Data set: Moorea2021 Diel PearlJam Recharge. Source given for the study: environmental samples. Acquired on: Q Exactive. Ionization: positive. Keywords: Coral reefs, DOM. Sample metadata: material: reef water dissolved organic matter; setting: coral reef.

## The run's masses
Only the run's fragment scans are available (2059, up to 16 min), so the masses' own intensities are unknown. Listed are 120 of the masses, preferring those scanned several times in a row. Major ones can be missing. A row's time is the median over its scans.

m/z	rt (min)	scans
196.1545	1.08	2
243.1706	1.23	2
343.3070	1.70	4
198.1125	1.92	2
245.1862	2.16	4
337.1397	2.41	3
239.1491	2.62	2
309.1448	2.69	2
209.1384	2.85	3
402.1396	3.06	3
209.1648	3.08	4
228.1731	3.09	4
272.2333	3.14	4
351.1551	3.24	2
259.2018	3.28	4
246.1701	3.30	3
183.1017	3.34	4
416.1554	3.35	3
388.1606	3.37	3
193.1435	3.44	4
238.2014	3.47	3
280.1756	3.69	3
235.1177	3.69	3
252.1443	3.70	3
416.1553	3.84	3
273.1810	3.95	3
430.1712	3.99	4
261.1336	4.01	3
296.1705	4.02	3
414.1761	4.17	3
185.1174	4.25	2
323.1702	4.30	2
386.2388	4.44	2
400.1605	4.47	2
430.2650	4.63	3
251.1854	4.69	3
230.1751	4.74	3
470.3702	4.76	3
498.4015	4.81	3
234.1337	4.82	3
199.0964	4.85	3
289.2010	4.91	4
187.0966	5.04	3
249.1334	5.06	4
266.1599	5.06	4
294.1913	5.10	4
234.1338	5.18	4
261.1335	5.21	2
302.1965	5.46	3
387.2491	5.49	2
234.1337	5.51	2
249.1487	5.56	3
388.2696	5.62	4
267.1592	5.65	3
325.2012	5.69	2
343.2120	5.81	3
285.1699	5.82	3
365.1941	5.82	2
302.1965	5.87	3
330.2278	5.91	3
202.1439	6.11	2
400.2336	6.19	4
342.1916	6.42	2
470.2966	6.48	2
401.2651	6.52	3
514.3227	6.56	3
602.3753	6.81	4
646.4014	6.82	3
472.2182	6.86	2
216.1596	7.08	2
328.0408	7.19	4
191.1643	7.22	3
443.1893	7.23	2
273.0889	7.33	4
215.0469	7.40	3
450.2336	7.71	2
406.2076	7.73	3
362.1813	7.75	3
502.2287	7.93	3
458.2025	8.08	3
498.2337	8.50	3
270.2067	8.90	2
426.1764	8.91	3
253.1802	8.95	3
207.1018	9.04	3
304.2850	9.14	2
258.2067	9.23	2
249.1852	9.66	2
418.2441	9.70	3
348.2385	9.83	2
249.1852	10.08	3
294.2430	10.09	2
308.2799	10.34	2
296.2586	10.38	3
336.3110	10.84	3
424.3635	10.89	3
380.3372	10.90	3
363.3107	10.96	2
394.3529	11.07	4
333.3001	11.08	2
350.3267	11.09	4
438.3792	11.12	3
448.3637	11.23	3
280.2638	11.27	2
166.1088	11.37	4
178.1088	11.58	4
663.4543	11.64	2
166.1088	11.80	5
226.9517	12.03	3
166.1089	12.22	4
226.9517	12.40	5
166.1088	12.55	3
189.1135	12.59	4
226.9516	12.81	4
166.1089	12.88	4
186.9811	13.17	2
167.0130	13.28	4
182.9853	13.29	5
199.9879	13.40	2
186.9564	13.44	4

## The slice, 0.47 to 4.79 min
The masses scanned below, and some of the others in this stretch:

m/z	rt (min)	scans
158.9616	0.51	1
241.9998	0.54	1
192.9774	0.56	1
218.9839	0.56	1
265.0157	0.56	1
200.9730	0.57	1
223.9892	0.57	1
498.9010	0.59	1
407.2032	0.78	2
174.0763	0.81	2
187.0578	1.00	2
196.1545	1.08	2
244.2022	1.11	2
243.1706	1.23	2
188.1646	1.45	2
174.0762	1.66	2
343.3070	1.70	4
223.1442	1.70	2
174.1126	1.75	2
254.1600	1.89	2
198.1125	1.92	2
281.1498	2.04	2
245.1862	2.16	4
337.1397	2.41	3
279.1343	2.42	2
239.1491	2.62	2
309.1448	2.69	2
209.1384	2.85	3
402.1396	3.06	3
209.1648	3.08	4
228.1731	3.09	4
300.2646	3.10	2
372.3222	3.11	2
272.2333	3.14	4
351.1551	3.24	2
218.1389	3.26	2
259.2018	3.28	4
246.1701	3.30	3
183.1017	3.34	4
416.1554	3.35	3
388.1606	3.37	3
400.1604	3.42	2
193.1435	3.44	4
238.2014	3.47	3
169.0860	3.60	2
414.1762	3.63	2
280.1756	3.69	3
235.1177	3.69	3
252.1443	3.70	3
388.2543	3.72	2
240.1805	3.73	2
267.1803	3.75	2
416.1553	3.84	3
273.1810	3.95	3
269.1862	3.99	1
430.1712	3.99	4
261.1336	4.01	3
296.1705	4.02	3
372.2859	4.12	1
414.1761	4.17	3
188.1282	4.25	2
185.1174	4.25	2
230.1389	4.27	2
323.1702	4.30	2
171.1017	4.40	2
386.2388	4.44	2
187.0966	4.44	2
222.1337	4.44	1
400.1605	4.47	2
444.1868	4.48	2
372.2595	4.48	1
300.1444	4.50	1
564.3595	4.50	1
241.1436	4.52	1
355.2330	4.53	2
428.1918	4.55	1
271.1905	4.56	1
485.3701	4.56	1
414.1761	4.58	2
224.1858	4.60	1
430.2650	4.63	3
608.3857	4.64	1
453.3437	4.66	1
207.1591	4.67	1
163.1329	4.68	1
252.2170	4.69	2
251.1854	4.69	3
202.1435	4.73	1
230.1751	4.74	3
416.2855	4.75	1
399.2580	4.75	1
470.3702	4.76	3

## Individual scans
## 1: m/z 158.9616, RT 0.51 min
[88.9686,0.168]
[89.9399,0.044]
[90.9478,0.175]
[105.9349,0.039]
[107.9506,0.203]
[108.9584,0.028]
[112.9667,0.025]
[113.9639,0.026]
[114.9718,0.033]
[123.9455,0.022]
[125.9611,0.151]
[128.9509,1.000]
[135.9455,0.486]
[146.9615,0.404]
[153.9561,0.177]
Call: Likely salt cluster ion. Confidence 0.80.

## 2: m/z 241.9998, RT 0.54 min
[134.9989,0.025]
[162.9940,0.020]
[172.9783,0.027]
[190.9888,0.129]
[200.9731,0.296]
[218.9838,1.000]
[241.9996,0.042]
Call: Likely inorganic or metal-containing ion. Confidence 0.80.

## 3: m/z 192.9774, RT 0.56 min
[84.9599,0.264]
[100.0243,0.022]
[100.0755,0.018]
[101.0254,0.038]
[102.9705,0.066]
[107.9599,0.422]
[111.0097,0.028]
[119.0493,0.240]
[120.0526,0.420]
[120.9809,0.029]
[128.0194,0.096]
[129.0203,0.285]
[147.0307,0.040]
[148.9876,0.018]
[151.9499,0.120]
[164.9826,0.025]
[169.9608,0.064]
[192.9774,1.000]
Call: Probably not a sample metabolite as such: calcium adduct ion, CaC3H4N3O3Na+. This scan alone may not settle the call. Confidence 0.74.

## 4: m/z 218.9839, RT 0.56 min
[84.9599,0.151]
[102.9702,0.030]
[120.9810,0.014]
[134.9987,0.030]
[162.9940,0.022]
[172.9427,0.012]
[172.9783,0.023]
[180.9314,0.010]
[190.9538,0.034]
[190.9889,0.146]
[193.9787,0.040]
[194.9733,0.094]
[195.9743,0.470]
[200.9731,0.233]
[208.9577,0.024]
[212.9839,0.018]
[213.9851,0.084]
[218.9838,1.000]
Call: Likely inorganic or metal-containing ion. Confidence 0.80.

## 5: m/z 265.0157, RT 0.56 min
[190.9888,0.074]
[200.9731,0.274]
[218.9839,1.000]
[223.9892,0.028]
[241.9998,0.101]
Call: Likely metal adduct ion. Confidence 0.66.

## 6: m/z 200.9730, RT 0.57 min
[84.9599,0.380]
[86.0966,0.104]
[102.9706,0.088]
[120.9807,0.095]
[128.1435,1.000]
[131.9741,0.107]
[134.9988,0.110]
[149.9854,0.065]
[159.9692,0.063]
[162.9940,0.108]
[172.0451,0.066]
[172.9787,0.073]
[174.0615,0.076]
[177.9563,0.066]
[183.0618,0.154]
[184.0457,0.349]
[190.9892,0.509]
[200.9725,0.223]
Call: Probably not a sample metabolite as such: calcium adduct ion, CaC8H3NO3+. Confidence 0.51.

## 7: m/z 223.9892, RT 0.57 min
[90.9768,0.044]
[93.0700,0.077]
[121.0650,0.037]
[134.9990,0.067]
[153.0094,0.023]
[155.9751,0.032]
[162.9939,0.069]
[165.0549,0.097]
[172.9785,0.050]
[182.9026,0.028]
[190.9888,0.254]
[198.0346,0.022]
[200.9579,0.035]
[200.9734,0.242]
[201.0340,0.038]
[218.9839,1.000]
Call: Likely metal adduct ion. Confidence 0.58.

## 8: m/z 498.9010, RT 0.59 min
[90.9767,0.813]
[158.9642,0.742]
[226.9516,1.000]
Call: Likely salt cluster ion. Confidence 0.96.

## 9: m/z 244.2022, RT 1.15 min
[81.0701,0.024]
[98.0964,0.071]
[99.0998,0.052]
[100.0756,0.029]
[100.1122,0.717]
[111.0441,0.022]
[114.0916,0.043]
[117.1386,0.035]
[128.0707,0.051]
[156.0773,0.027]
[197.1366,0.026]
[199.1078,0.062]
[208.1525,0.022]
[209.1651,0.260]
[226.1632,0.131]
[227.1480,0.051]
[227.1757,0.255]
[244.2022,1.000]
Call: Ion C12H26N3O2+, likely [M+H]+ of C12H25N3O2; structure open. Confidence 0.93.
Structure candidates for C12H25N3O2 [M+H]+, most likely first:
  N'-(6-aminohexyl)hexanediamide, NCCCCCCNC(=O)CCCCC(N)=O 0.52
  other 0.48
Peak formulas, by exact mass:
  m/z 244.2022 C12H26N3O2+ precursor
  m/z 227.1757 C12H23N2O2+ (loss of NH3)
  m/z 209.1651 C12H21N2O+ (loss of H2O + NH3)
  m/z 128.0707 C6H10NO2+
  m/z 117.1386 C6H17N2+
  m/z 114.0916 C6H12NO+
  m/z 100.1122 C6H14N+
  m/z 100.0756 C5H10NO+
  m/z 98.0964 C6H12N+

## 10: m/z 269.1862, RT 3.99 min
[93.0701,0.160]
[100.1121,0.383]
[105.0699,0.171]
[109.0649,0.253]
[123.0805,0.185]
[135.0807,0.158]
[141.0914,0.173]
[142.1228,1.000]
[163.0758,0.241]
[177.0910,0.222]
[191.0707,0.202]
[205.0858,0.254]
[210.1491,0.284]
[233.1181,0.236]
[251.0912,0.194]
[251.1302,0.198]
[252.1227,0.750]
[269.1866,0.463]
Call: Ion formula C14H25N2O3+; adduct and structure open. This ion alone may not settle the call. Confidence 0.96.
Peak formulas, by exact mass:
  m/z 269.1866 C14H25N2O3+ precursor
  m/z 210.1491 C12H20NO2+ (loss of C2H5NO)
  m/z 177.0910 C11H13O2+
  m/z 142.1228 C8H16NO+
  m/z 141.0914 C8H13O2+
  m/z 135.0807 C9H11O+
  m/z 123.0805 C8H11O+
  m/z 109.0649 C7H9O+
  m/z 105.0699 C8H9+
  m/z 100.1121 C6H14N+
  m/z 93.0701 C7H9+

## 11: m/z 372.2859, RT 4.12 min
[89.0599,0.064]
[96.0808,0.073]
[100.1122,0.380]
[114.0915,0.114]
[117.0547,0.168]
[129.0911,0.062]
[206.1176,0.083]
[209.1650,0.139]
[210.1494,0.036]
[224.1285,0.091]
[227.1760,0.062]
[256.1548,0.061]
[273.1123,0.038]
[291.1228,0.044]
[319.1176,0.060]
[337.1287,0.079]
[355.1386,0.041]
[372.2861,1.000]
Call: Ion C19H38N3O4+, likely [M+H]+ of C19H37N3O4; structure open. Confidence 0.94.
Peak formulas, by exact mass:
  m/z 372.2861 C19H38N3O4+ precursor
  m/z 256.1548 C13H22NO4+
  m/z 227.1760 C12H23N2O2+
  m/z 210.1494 C12H20NO2+
  m/z 209.1650 C12H21N2O+
  m/z 129.0911 C7H13O2+
  m/z 117.0547 C5H9O3+
  m/z 114.0915 C6H12NO+
  m/z 100.1122 C6H14N+
  m/z 96.0808 C6H10N+

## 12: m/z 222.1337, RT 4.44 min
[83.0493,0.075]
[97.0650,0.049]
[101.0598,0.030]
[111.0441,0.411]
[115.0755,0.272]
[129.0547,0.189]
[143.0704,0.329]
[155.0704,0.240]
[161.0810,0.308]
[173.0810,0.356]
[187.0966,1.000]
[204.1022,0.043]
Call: Ion formula C9H20NO5+; adduct and structure open. Confidence 1.00.
Peak formulas, by exact mass:
  m/z 187.0966 C9H15O4+ (loss of H2O + NH3)
  m/z 173.0810 C8H13O4+
  m/z 161.0810 C7H13O4+ (loss of C2H7NO)
  m/z 155.0704 C8H11O3+
  m/z 143.0704 C7H11O3+
  m/z 129.0547 C6H9O3+
  m/z 115.0755 C6H11O2+
  m/z 111.0441 C6H7O2+
  m/z 97.0650 C6H9O+
  m/z 83.0493 C5H7O+

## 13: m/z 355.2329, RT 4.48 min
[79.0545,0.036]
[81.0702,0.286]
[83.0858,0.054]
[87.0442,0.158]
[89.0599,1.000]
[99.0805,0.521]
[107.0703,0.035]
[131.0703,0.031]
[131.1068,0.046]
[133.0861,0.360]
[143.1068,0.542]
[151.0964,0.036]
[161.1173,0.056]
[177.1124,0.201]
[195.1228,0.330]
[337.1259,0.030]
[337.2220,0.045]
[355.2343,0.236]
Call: Ion C16H35O8+, likely [M+H]+ of C16H34O8; structure open. Confidence 0.96. Likely class: Organooxygen compounds.
Structure candidates for C16H34O8 [M+H]+, most likely first:
  CCC(CO)(COCCOCCO)COCCOCCOCCO (in silico) 0.15
  other 0.85
Peak formulas, by exact mass:
  m/z 355.2343 C16H35O8+ precursor
  m/z 337.2220 C16H33O7+ (loss of H2O)
  m/z 195.1228 C8H19O5+
  m/z 177.1124 C8H17O4+
  m/z 161.1173 C8H17O3+
  m/z 143.1068 C8H15O2+
  m/z 133.0861 C6H13O3+
  m/z 131.1068 C7H15O2+
  m/z 99.0805 C6H11O+
  m/z 89.0599 C4H9O2+
  m/z 87.0442 C4H7O2+
  m/z 83.0858 C6H11+
  m/z 81.0702 C6H9+

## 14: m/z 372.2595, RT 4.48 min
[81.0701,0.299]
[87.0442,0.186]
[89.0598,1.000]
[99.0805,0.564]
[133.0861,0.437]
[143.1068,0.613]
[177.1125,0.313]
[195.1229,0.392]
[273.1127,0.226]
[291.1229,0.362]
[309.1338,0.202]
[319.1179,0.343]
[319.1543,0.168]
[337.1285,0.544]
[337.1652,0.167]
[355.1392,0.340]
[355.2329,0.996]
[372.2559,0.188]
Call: Elutes with scan 13, and the two masses fit one molecule, C16H34O8, as [M+H]+ there and [M+NH4]+ here. The ion is then C16H38NO8+.
Peak formulas, by exact mass:
  m/z 372.2559 C16H38NO8+ precursor
  m/z 355.2329 C16H35O8+ (loss of NH3)
  m/z 195.1229 C8H19O5+
  m/z 177.1125 C8H17O4+
  m/z 143.1068 C8H15O2+
  m/z 133.0861 C6H13O3+
  m/z 99.0805 C6H11O+
  m/z 89.0598 C4H9O2+
  m/z 87.0442 C4H7O2+
  m/z 81.0701 C6H9+

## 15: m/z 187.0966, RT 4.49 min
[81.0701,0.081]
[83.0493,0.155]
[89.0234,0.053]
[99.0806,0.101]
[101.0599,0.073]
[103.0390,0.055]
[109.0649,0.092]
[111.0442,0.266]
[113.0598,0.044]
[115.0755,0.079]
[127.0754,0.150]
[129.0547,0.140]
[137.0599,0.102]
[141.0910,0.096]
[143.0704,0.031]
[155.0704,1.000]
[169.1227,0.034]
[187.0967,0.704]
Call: Ion formula C9H15O4+; adduct and structure open. May be an in-source fragment. Confidence 0.99.
Peak formulas, by exact mass:
  m/z 187.0967 C9H15O4+ precursor
  m/z 155.0704 C8H11O3+ (loss of CH4O)
  m/z 141.0910 C8H13O2+ (loss of CH2O2)
  m/z 137.0599 C8H9O2+
  m/z 129.0547 C6H9O3+ (loss of C3H6O)
  m/z 127.0754 C7H11O2+ (loss of C2H4O2)
  m/z 115.0755 C6H11O2+ (loss of C3H4O2)
  m/z 113.0598 C6H9O2+ (loss of C3H6O2)
  m/z 111.0442 C6H7O2+ (loss of C3H8O2)
  m/z 109.0649 C7H9O+ (loss of C2H6O3)
  m/z 103.0390 C4H7O3+ (loss of C5H8O)
  m/z 101.0599 C5H9O2+ (loss of C4H6O2)
  m/z 99.0806 C6H11O+ (loss of C3H4O3)
  m/z 89.0234 C3H5O3+ (loss of C6H10O)
  m/z 83.0493 C5H7O+
  m/z 81.0701 C6H9+

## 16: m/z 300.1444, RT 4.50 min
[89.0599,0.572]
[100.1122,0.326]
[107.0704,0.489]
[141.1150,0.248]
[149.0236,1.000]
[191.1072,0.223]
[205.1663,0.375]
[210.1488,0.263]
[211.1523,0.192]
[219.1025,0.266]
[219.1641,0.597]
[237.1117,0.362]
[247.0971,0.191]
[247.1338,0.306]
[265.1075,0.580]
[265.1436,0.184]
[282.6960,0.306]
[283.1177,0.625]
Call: Ion formula C14H22NO6+; adduct and structure open. Confidence 0.97.
Peak formulas, by exact mass:
  m/z 283.1177 C14H19O6+ (loss of NH3)
  m/z 265.1075 C14H17O5+ (loss of H2O + NH3)
  m/z 247.0971 C14H15O4+ (loss of 2 H2O + NH3)
  m/z 237.1117 C13H17O4+ (loss of CH5NO2)
  m/z 219.1025 C13H15O3+
  m/z 210.1488 C12H20NO2+ (loss of C2H2O4)
  m/z 191.1072 C12H15O2+
  m/z 149.0236 C8H5O3+
  m/z 107.0704 C4H11O3+
  m/z 89.0599 C4H9O2+

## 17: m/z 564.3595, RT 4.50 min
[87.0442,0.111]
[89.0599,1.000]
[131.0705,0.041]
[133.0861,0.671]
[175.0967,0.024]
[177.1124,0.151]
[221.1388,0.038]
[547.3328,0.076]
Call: Putatively dodecaethylene glycol (C24H50O13, [M+NH4]+): OCCOCCOCCOCCOCCOCCOCCOCCOCCOCCOCCOCCO. Compound class: Organic oxygen compounds > Organooxygen compounds.
Peak formulas, by exact mass:
  m/z 547.3328 C24H51O13+ (loss of NH3)
  m/z 221.1388 C10H21O5+ (*CCOCCOCCOCCOCCO)
  m/z 177.1124 C8H17O4+ (*CCOCCOCCOCCO)
  m/z 175.0967 C8H15O4+
  m/z 133.0861 C6H13O3+ (*CCOCCOCCO)
  m/z 131.0705 C6H11O3+
  m/z 89.0599 C4H9O2+ (*CCOCCO)
  m/z 87.0442 C4H7O2+

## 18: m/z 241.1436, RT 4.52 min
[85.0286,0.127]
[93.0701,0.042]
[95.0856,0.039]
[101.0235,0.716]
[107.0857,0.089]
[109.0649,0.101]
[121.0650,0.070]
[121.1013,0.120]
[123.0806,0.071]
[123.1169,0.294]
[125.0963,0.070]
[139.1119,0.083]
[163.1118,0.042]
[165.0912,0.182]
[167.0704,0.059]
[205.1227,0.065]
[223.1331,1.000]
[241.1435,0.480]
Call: Ion C13H21O4+, likely [M+H]+ of C13H20O4; structure open. Confidence 0.95.
Peak formulas, by exact mass:
  m/z 241.1435 C13H21O4+ precursor
  m/z 223.1331 C13H19O3+ (loss of H2O)
  m/z 205.1227 C13H17O2+ (loss of 2 H2O)
  m/z 167.0704 C9H11O3+ (loss of C4H10O)
  m/z 165.0912 C10H13O2+ (loss of C3H8O2)
  m/z 163.1118 C11H15O+ (loss of C2H6O3)
  m/z 139.1119 C9H15O+
  m/z 125.0963 C8H13O+
  m/z 123.1169 C9H15+
  m/z 123.0806 C8H11O+
  m/z 121.1013 C9H13+
  m/z 121.0650 C8H9O+
  m/z 109.0649 C7H9O+
  m/z 107.0857 C8H11+
  m/z 101.0235 C4H5O3+
  m/z 93.0701 C7H9+
  m/z 85.0286 C4H5O2+

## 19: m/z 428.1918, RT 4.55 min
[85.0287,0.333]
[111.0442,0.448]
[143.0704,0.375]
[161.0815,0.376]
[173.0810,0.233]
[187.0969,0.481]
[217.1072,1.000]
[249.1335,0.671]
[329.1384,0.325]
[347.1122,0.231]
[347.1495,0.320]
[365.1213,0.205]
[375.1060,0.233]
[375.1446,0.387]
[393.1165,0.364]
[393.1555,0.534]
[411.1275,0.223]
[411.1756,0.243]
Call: Ion C20H30NO9+, likely [M+NH4]+ of C20H26O9; structure open. Confidence 0.99.
Peak formulas, by exact mass:
  m/z 393.1555 C20H25O8+ (loss of H2O + NH3)
  m/z 375.1446 C20H23O7+ (loss of 2 H2O + NH3)
  m/z 347.1495 C19H23O6+
  m/z 347.1122 C18H19O7+
  m/z 329.1384 C19H21O5+
  m/z 249.1335 C11H21O6+
  m/z 217.1072 C10H17O5+
  m/z 187.0969 C9H15O4+
  m/z 173.0810 C8H13O4+
  m/z 161.0815 C7H13O4+
  m/z 143.0704 C7H11O3+
  m/z 111.0442 C6H7O2+
  m/z 85.0287 C4H5O2+

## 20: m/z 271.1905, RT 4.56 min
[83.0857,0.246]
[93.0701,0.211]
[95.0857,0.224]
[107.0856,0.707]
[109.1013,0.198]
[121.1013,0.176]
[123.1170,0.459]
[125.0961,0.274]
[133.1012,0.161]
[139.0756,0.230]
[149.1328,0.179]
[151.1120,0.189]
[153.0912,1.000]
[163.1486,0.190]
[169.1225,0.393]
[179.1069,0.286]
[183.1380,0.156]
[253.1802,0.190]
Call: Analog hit: 11-Hydroxydrim-7-en-6-one | CC1=CC(=O)C2C(C)(C)CCCC2(C)C1CO | [M+H]+ | delta +34.0055 | +H2O2. 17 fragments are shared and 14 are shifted. Likely C15H26O4, observed as [M+H]+. The link is tentative.
Peak formulas, by exact mass:
  m/z 253.1802 C15H25O3+ (loss of H2O)
  m/z 183.1380 C11H19O2+ (loss of C4H8O2)
  m/z 169.1225 C10H17O2+
  m/z 153.0912 C9H13O2+
  m/z 151.1120 C10H15O+
  m/z 149.1328 C11H17+
  m/z 139.0756 C8H11O2+
  m/z 133.1012 C10H13+
  m/z 123.1170 C9H15+
  m/z 121.1013 C9H13+
  m/z 109.1013 C8H13+
  m/z 107.0856 C8H11+
  m/z 95.0857 C7H11+
  m/z 93.0701 C7H9+

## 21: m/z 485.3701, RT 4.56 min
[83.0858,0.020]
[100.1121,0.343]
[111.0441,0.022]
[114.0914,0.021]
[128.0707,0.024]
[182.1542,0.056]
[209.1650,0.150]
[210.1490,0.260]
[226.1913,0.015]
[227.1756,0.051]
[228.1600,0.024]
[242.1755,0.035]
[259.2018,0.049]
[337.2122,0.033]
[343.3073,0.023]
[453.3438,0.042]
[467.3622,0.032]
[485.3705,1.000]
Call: Ion C25H49N4O5+, likely [M+H]+ of C25H48N4O5; structure open. Confidence 0.99. Likely class: Carboxylic acids and derivatives.
Peak formulas, by exact mass:
  m/z 485.3705 C25H49N4O5+ precursor
  m/z 453.3438 C24H45N4O4+ (loss of CH4O)
  m/z 343.3073 C18H39N4O2+
  m/z 259.2018 C13H27N2O3+
  m/z 242.1755 C13H24NO3+
  m/z 228.1600 C12H22NO3+
  m/z 227.1756 C12H23N2O2+
  m/z 226.1913 C12H24N3O+
  m/z 210.1490 C12H20NO2+
  m/z 209.1650 C12H21N2O+
  m/z 182.1542 C11H20NO+
  m/z 128.0707 C6H10NO2+
  m/z 114.0914 C6H12NO+
  m/z 111.0441 C6H7O2+
  m/z 100.1121 C6H14N+
  m/z 83.0858 C6H11+

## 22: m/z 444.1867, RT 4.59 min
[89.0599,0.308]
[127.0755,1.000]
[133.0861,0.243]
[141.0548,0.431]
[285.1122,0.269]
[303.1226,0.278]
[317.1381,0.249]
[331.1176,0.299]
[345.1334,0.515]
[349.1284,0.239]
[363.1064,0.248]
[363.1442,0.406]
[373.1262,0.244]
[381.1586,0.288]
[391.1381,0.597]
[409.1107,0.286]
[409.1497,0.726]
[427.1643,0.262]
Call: Ion C20H30NO10+, likely [M+NH4]+ of C20H26O10; structure open. Confidence 0.91.
Peak formulas, by exact mass:
  m/z 409.1497 C20H25O9+ (loss of H2O + NH3)
  m/z 391.1381 C20H23O8+ (loss of 2 H2O + NH3)
  m/z 363.1442 C19H23O7+
  m/z 363.1064 C18H19O8+
  m/z 349.1284 C18H21O7+
  m/z 345.1334 C19H21O6+
  m/z 331.1176 C18H19O6+
  m/z 317.1381 C18H21O5+
  m/z 303.1226 C17H19O5+
  m/z 285.1122 C17H17O4+
  m/z 141.0548 C7H9O3+
  m/z 133.0861 C6H13O3+
  m/z 127.0755 C7H11O2+
  m/z 89.0599 C4H9O2+

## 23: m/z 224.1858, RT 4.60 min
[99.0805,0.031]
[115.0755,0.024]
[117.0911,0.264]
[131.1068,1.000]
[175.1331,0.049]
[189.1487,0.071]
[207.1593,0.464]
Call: Ion C10H26NO4+, likely [M+NH4]+ of C10H22O4; structure open. Confidence 0.99. Likely class: Organooxygen compounds.
Structure candidates for C10H22O4 [M+NH4]+, most likely first:
  COCC(C)OCC(C)OCC(C)O 0.08
  3-[3-(3-methoxypropoxy)propoxy]propan-1-ol, COCCCOCCCOCCCO 0.07
  1-[1-(2-methoxypropoxy)propan-2-yloxy]propan-2-ol, COC(C)COCC(C)OCC(C)O 0.07
  1-[2-(2-methoxypropoxy)propoxy]propan-2-ol, COC(C)COC(C)COCC(C)O 0.03
  other 0.75
Peak formulas, by exact mass:
  m/z 207.1593 C10H23O4+ (loss of NH3)
  m/z 189.1487 C10H21O3+ (loss of H2O + NH3)
  m/z 175.1331 C9H19O3+
  m/z 131.1068 C7H15O2+
  m/z 117.0911 C6H13O2+

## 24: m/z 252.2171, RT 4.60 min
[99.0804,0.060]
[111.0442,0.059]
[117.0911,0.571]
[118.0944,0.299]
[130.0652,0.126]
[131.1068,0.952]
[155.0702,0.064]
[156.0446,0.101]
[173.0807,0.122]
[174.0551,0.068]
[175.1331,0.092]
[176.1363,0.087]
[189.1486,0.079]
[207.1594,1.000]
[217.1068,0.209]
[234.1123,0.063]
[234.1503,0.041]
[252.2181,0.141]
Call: Ion C12H30NO4+, likely [M+NH4]+ of C12H26O4; structure open. Confidence 0.90. Likely class: Organooxygen compounds.
Peak formulas, by exact mass:
  m/z 252.2181 C12H30NO4+ precursor
  m/z 207.1594 C10H23O4+ (loss of C2H7N)
  m/z 189.1486 C10H21O3+
  m/z 175.1331 C9H19O3+
  m/z 131.1068 C7H15O2+
  m/z 117.0911 C6H13O2+
  m/z 99.0804 C6H11O+

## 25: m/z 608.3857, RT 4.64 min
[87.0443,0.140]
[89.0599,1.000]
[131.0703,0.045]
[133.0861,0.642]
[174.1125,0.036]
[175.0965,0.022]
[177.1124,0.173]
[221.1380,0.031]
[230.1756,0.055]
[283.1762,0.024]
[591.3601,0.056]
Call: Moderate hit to HO-PEG13-OH, OCCOCCOCCOCCOCCOCCOCCOCCOCCOCCOCCOCCOCCO; C26H54O14 as [M+NH4]+. The formula is firmer than the structure.
Peak formulas, by exact mass:
  m/z 221.1380 C10H21O5+
  m/z 177.1124 C8H17O4+
  m/z 133.0861 C6H13O3+
  m/z 89.0599 C4H9O2+
  m/z 87.0443 C4H7O2+

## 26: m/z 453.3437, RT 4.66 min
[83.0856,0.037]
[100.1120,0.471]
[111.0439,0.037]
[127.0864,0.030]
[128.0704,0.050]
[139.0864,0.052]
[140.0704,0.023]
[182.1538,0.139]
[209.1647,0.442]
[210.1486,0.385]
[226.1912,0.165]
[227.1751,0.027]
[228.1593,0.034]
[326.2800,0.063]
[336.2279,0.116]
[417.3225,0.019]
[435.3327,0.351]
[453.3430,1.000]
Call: Ion formula C24H45N4O4+; adduct and structure open. Confidence 1.00. Likely class: Lactams.
Peak formulas, by exact mass:
  m/z 453.3430 C24H45N4O4+ precursor
  m/z 435.3327 C24H43N4O3+ (loss of H2O)
  m/z 336.2279 C18H30N3O3+
  m/z 326.2800 C18H36N3O2+
  m/z 228.1593 C12H22NO3+
  m/z 227.1751 C12H23N2O2+
  m/z 226.1912 C12H24N3O+
  m/z 210.1486 C12H20NO2+
  m/z 209.1647 C12H21N2O+
  m/z 182.1538 C11H20NO+
  m/z 140.0704 C7H10NO2+
  m/z 139.0864 C7H11N2O+
  m/z 128.0704 C6H10NO2+
  m/z 127.0864 C6H11N2O+
  m/z 111.0439 C6H7O2+
  m/z 100.1120 C6H14N+
  m/z 83.0856 C6H11+

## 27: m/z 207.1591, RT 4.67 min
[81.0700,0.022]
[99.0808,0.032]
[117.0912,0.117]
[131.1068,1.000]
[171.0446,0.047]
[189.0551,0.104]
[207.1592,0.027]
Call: Comes out with scan 23, and the two masses fit one molecule, C10H22O4, as [M+NH4]+ there and [M+H]+ here. The ion is then C10H23O4+.
Peak formulas, by exact mass:
  m/z 207.1592 C10H23O4+ precursor
  m/z 131.1068 C7H15O2+ (loss of C3H8O2)
  m/z 117.0912 C6H13O2+ (loss of C4H10O2)

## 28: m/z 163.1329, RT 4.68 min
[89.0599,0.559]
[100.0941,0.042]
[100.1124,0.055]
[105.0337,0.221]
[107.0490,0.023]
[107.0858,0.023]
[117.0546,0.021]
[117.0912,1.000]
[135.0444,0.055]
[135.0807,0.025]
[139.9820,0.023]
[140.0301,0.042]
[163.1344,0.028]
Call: Ion C8H19O3+, likely [M+H]+ of C8H18O3; structure open. Confidence 0.96.
Structure candidates for C8H18O3 [M+H]+, most likely first:
  Diethylene glycol diethyl ether, CCOCCOCCOCC 0.31
  2,2-diethoxy-1-methoxypropane, CCOC(C)(COC)OCC 0.12
  1,1,2-triethoxyethane, CCOCC(OCC)OCC 0.05
  1,1-diethoxy-3-methoxypropane, CCOC(CCOC)OCC 0.03
  1,1-diethoxy-2-methoxypropane, CCOC(OCC)C(C)OC 0.03
  other 0.46
Peak formulas, by exact mass:
  m/z 163.1344 C8H19O3+ precursor
  m/z 117.0912 C6H13O2+ (loss of C2H6O)
  m/z 89.0599 C4H9O2+ (loss of C4H10O)

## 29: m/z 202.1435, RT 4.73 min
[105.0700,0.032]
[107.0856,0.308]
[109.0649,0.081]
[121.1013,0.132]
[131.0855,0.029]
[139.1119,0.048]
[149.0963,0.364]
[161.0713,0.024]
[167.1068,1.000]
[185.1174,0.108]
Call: Ion C10H20NO3+, likely [M+NH4]+ of C10H16O3; structure open. Confidence 0.99. Likely class: Lactones.
Structure candidates for C10H16O3 [M+NH4]+, most likely first:
  CC(=O)CCCCC1CCC(=O)O1 (in silico) 0.17
  CC(=O)CCC1CC(=O)OC1(C)C 0.03
  6,6-dimethyl-5-(2-oxopropyl)oxan-2-one, CC(=O)CC1CCC(=O)OC1(C)C 0.03
  other 0.77
Peak formulas, by exact mass:
  m/z 185.1174 C10H17O3+ (loss of NH3)
  m/z 167.1068 C10H15O2+ (loss of H2O + NH3)
  m/z 149.0963 C10H13O+ (loss of 2 H2O + NH3)
  m/z 139.1119 C9H15O+ (loss of CH5NO2)
  m/z 121.1013 C9H13+
  m/z 109.0649 C7H9O+
  m/z 107.0856 C8H11+

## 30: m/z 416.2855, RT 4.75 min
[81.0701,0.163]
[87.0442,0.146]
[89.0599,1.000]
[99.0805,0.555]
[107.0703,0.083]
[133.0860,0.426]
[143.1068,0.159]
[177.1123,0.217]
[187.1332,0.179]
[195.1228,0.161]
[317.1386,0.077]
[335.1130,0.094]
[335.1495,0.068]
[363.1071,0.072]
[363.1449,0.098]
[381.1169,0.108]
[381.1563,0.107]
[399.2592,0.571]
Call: Ion C18H42NO9+, likely [M+NH4]+ of C18H38O9; structure open. Confidence 1.00.
Peak formulas, by exact mass:
  m/z 399.2592 C18H39O9+ (loss of NH3)
  m/z 195.1228 C8H19O5+
  m/z 187.1332 C10H19O3+
  m/z 177.1123 C8H17O4+
  m/z 143.1068 C8H15O2+
  m/z 133.0860 C6H13O3+
  m/z 107.0703 C4H11O3+
  m/z 99.0805 C6H11O+
  m/z 89.0599 C4H9O2+
  m/z 87.0442 C4H7O2+
  m/z 81.0701 C6H9+

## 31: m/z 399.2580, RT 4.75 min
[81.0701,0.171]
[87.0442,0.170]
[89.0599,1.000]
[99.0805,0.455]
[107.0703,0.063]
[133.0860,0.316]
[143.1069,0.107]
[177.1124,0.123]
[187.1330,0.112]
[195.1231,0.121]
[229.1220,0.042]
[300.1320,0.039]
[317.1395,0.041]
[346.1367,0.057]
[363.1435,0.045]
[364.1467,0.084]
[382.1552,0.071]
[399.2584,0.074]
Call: Elutes with scan 30, and together they fit one molecule, C18H38O9, as [M+NH4]+ there and [M+H]+ here. That would make the ion C18H39O9+.
Peak formulas, by exact mass:
  m/z 399.2584 C18H39O9+ precursor
  m/z 195.1231 C8H19O5+
  m/z 187.1330 C10H19O3+
  m/z 177.1124 C8H17O4+
  m/z 143.1069 C8H15O2+
  m/z 133.0860 C6H13O3+
  m/z 107.0703 C4H11O3+
  m/z 99.0805 C6H11O+
  m/z 89.0599 C4H9O2+
  m/z 87.0442 C4H7O2+
  m/z 81.0701 C6H9+

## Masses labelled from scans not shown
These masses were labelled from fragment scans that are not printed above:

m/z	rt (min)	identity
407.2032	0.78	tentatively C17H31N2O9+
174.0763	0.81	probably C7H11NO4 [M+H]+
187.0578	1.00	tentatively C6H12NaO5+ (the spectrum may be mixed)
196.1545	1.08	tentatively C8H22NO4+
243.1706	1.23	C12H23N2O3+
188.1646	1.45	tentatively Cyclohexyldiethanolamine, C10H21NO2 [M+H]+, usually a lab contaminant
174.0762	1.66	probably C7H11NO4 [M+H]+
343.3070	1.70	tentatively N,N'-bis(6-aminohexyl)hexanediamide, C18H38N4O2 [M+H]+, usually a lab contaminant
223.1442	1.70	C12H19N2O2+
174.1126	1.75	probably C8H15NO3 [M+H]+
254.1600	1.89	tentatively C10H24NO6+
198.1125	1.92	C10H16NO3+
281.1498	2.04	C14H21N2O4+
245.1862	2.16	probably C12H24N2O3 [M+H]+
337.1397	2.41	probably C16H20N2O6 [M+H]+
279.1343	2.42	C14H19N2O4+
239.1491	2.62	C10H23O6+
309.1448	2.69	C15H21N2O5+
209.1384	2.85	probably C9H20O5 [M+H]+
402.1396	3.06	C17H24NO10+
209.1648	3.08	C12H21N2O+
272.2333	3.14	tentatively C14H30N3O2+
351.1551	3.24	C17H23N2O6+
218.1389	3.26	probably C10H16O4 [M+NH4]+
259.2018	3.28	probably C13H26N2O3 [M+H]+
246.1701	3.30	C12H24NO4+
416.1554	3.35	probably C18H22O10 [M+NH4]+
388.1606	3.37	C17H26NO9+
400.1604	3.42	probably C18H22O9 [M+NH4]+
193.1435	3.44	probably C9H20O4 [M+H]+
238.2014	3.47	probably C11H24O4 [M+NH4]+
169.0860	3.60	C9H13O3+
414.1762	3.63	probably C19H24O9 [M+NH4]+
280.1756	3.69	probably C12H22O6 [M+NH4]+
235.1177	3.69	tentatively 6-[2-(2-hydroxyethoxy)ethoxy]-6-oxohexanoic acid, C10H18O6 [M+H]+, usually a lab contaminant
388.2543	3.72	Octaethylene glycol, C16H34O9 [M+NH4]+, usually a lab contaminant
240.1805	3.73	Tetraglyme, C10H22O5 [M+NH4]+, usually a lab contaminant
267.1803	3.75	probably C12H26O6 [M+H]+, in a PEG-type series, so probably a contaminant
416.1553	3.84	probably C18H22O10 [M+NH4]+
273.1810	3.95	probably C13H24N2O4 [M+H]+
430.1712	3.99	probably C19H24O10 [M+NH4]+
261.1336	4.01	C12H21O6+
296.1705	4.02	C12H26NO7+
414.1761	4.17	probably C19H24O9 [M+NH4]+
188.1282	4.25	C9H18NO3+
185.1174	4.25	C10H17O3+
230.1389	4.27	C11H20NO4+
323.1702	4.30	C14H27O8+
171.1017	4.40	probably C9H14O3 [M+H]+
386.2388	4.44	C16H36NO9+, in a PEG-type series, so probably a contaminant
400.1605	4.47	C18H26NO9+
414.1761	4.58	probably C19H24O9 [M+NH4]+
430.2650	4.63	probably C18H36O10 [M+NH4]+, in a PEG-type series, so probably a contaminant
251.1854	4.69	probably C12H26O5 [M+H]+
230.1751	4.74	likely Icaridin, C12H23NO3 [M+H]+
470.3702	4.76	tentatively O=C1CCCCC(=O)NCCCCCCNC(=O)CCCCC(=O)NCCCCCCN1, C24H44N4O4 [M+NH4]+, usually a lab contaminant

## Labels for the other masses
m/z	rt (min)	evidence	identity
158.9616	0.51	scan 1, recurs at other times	probably a salt cluster ion (perhaps background, or a peak's tail)
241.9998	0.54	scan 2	probably an inorganic or metal-containing ion
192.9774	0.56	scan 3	probably a calcium adduct ion
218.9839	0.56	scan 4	probably an inorganic or metal-containing ion
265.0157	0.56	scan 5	probably a metal adduct ion
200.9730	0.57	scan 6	probably a calcium adduct ion
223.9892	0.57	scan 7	probably a metal adduct ion
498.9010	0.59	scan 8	probably a salt cluster ion
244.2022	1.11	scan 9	probably C12H25N3O2 [M+H]+
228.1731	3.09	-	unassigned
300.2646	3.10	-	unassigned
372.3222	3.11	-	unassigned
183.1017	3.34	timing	probably [M+H-H2O]+ of the molecule that gives 218.1389 (C10H16O4)
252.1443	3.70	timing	probably [M+NH4]+ of the molecule that gives 235.1177 (C10H18O6), usually a lab contaminant
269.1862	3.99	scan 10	probably C14H25N2O3+
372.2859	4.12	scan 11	probably C19H37N3O4 [M+H]+
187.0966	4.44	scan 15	C9H15O4+
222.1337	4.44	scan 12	C9H20NO5+
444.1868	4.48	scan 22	probably C20H26O10 [M+NH4]+
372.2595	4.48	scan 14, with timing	probably [M+NH4]+ of the molecule that gives 355.2330 (C16H34O8), in a PEG-type series, so probably a contaminant
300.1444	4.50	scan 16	C14H22NO6+
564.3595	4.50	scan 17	putatively dodecaethylene glycol, C24H50O13 [M+NH4]+, usually a lab contaminant
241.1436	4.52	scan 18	probably C13H20O4 [M+H]+
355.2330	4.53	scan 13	probably C16H34O8 [M+H]+, in a PEG-type series, so probably a contaminant
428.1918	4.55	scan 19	probably C20H26O9 [M+NH4]+
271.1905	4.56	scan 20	probably C15H26O4 [M+H]+
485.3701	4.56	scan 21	probably C25H48N4O5 [M+H]+
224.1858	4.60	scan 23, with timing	probably [M+NH4]+ of the molecule that gives 207.1591 (C10H22O4)
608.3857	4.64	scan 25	tentatively HO-PEG13-OH or an isomer, C26H54O14 [M+NH4]+, usually a lab contaminant
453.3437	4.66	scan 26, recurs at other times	C24H45N4O4+ (perhaps background, or a peak's tail)
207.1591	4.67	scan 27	probably C10H22O4 [M+H]+
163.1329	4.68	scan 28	probably C8H18O3 [M+H]+
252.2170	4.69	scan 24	probably C12H26O4 [M+NH4]+
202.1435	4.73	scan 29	probably C10H16O3 [M+NH4]+
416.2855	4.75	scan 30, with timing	probably [M+NH4]+ of the molecule that gives 399.2580 (C18H38O9), in a PEG-type series, so probably a contaminant
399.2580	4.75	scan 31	probably C18H38O9 [M+H]+, in a PEG-type series, so probably a contaminant

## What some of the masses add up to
- At 3.26 min, 2 masses probably come from one molecule, C10H16O4: 218.1389 [M+NH4]+ and 183.1017 [M+H-H2O]+.
- At 3.69 min, 2 masses probably come from one molecule, tentatively 6-[2-(2-hydroxyethoxy)ethoxy]-6-oxohexanoic acid (C10H18O6), usually a lab contaminant: 235.1177 [M+H]+ and 252.1443 [M+NH4]+.
- At 4.53 min, 2 masses probably come from one molecule, C16H34O8, in a PEG-type series, so probably a contaminant: 355.2330 [M+H]+ and 372.2595 [M+NH4]+.
- At 4.67 min, 2 masses probably come from one molecule, C10H22O4: 207.1591 [M+H]+ and 224.1858 [M+NH4]+.
- At 4.75 min, 2 masses probably come from one molecule, C18H38O9, in a PEG-type series, so probably a contaminant: 399.2580 [M+H]+ and 416.2855 [M+NH4]+.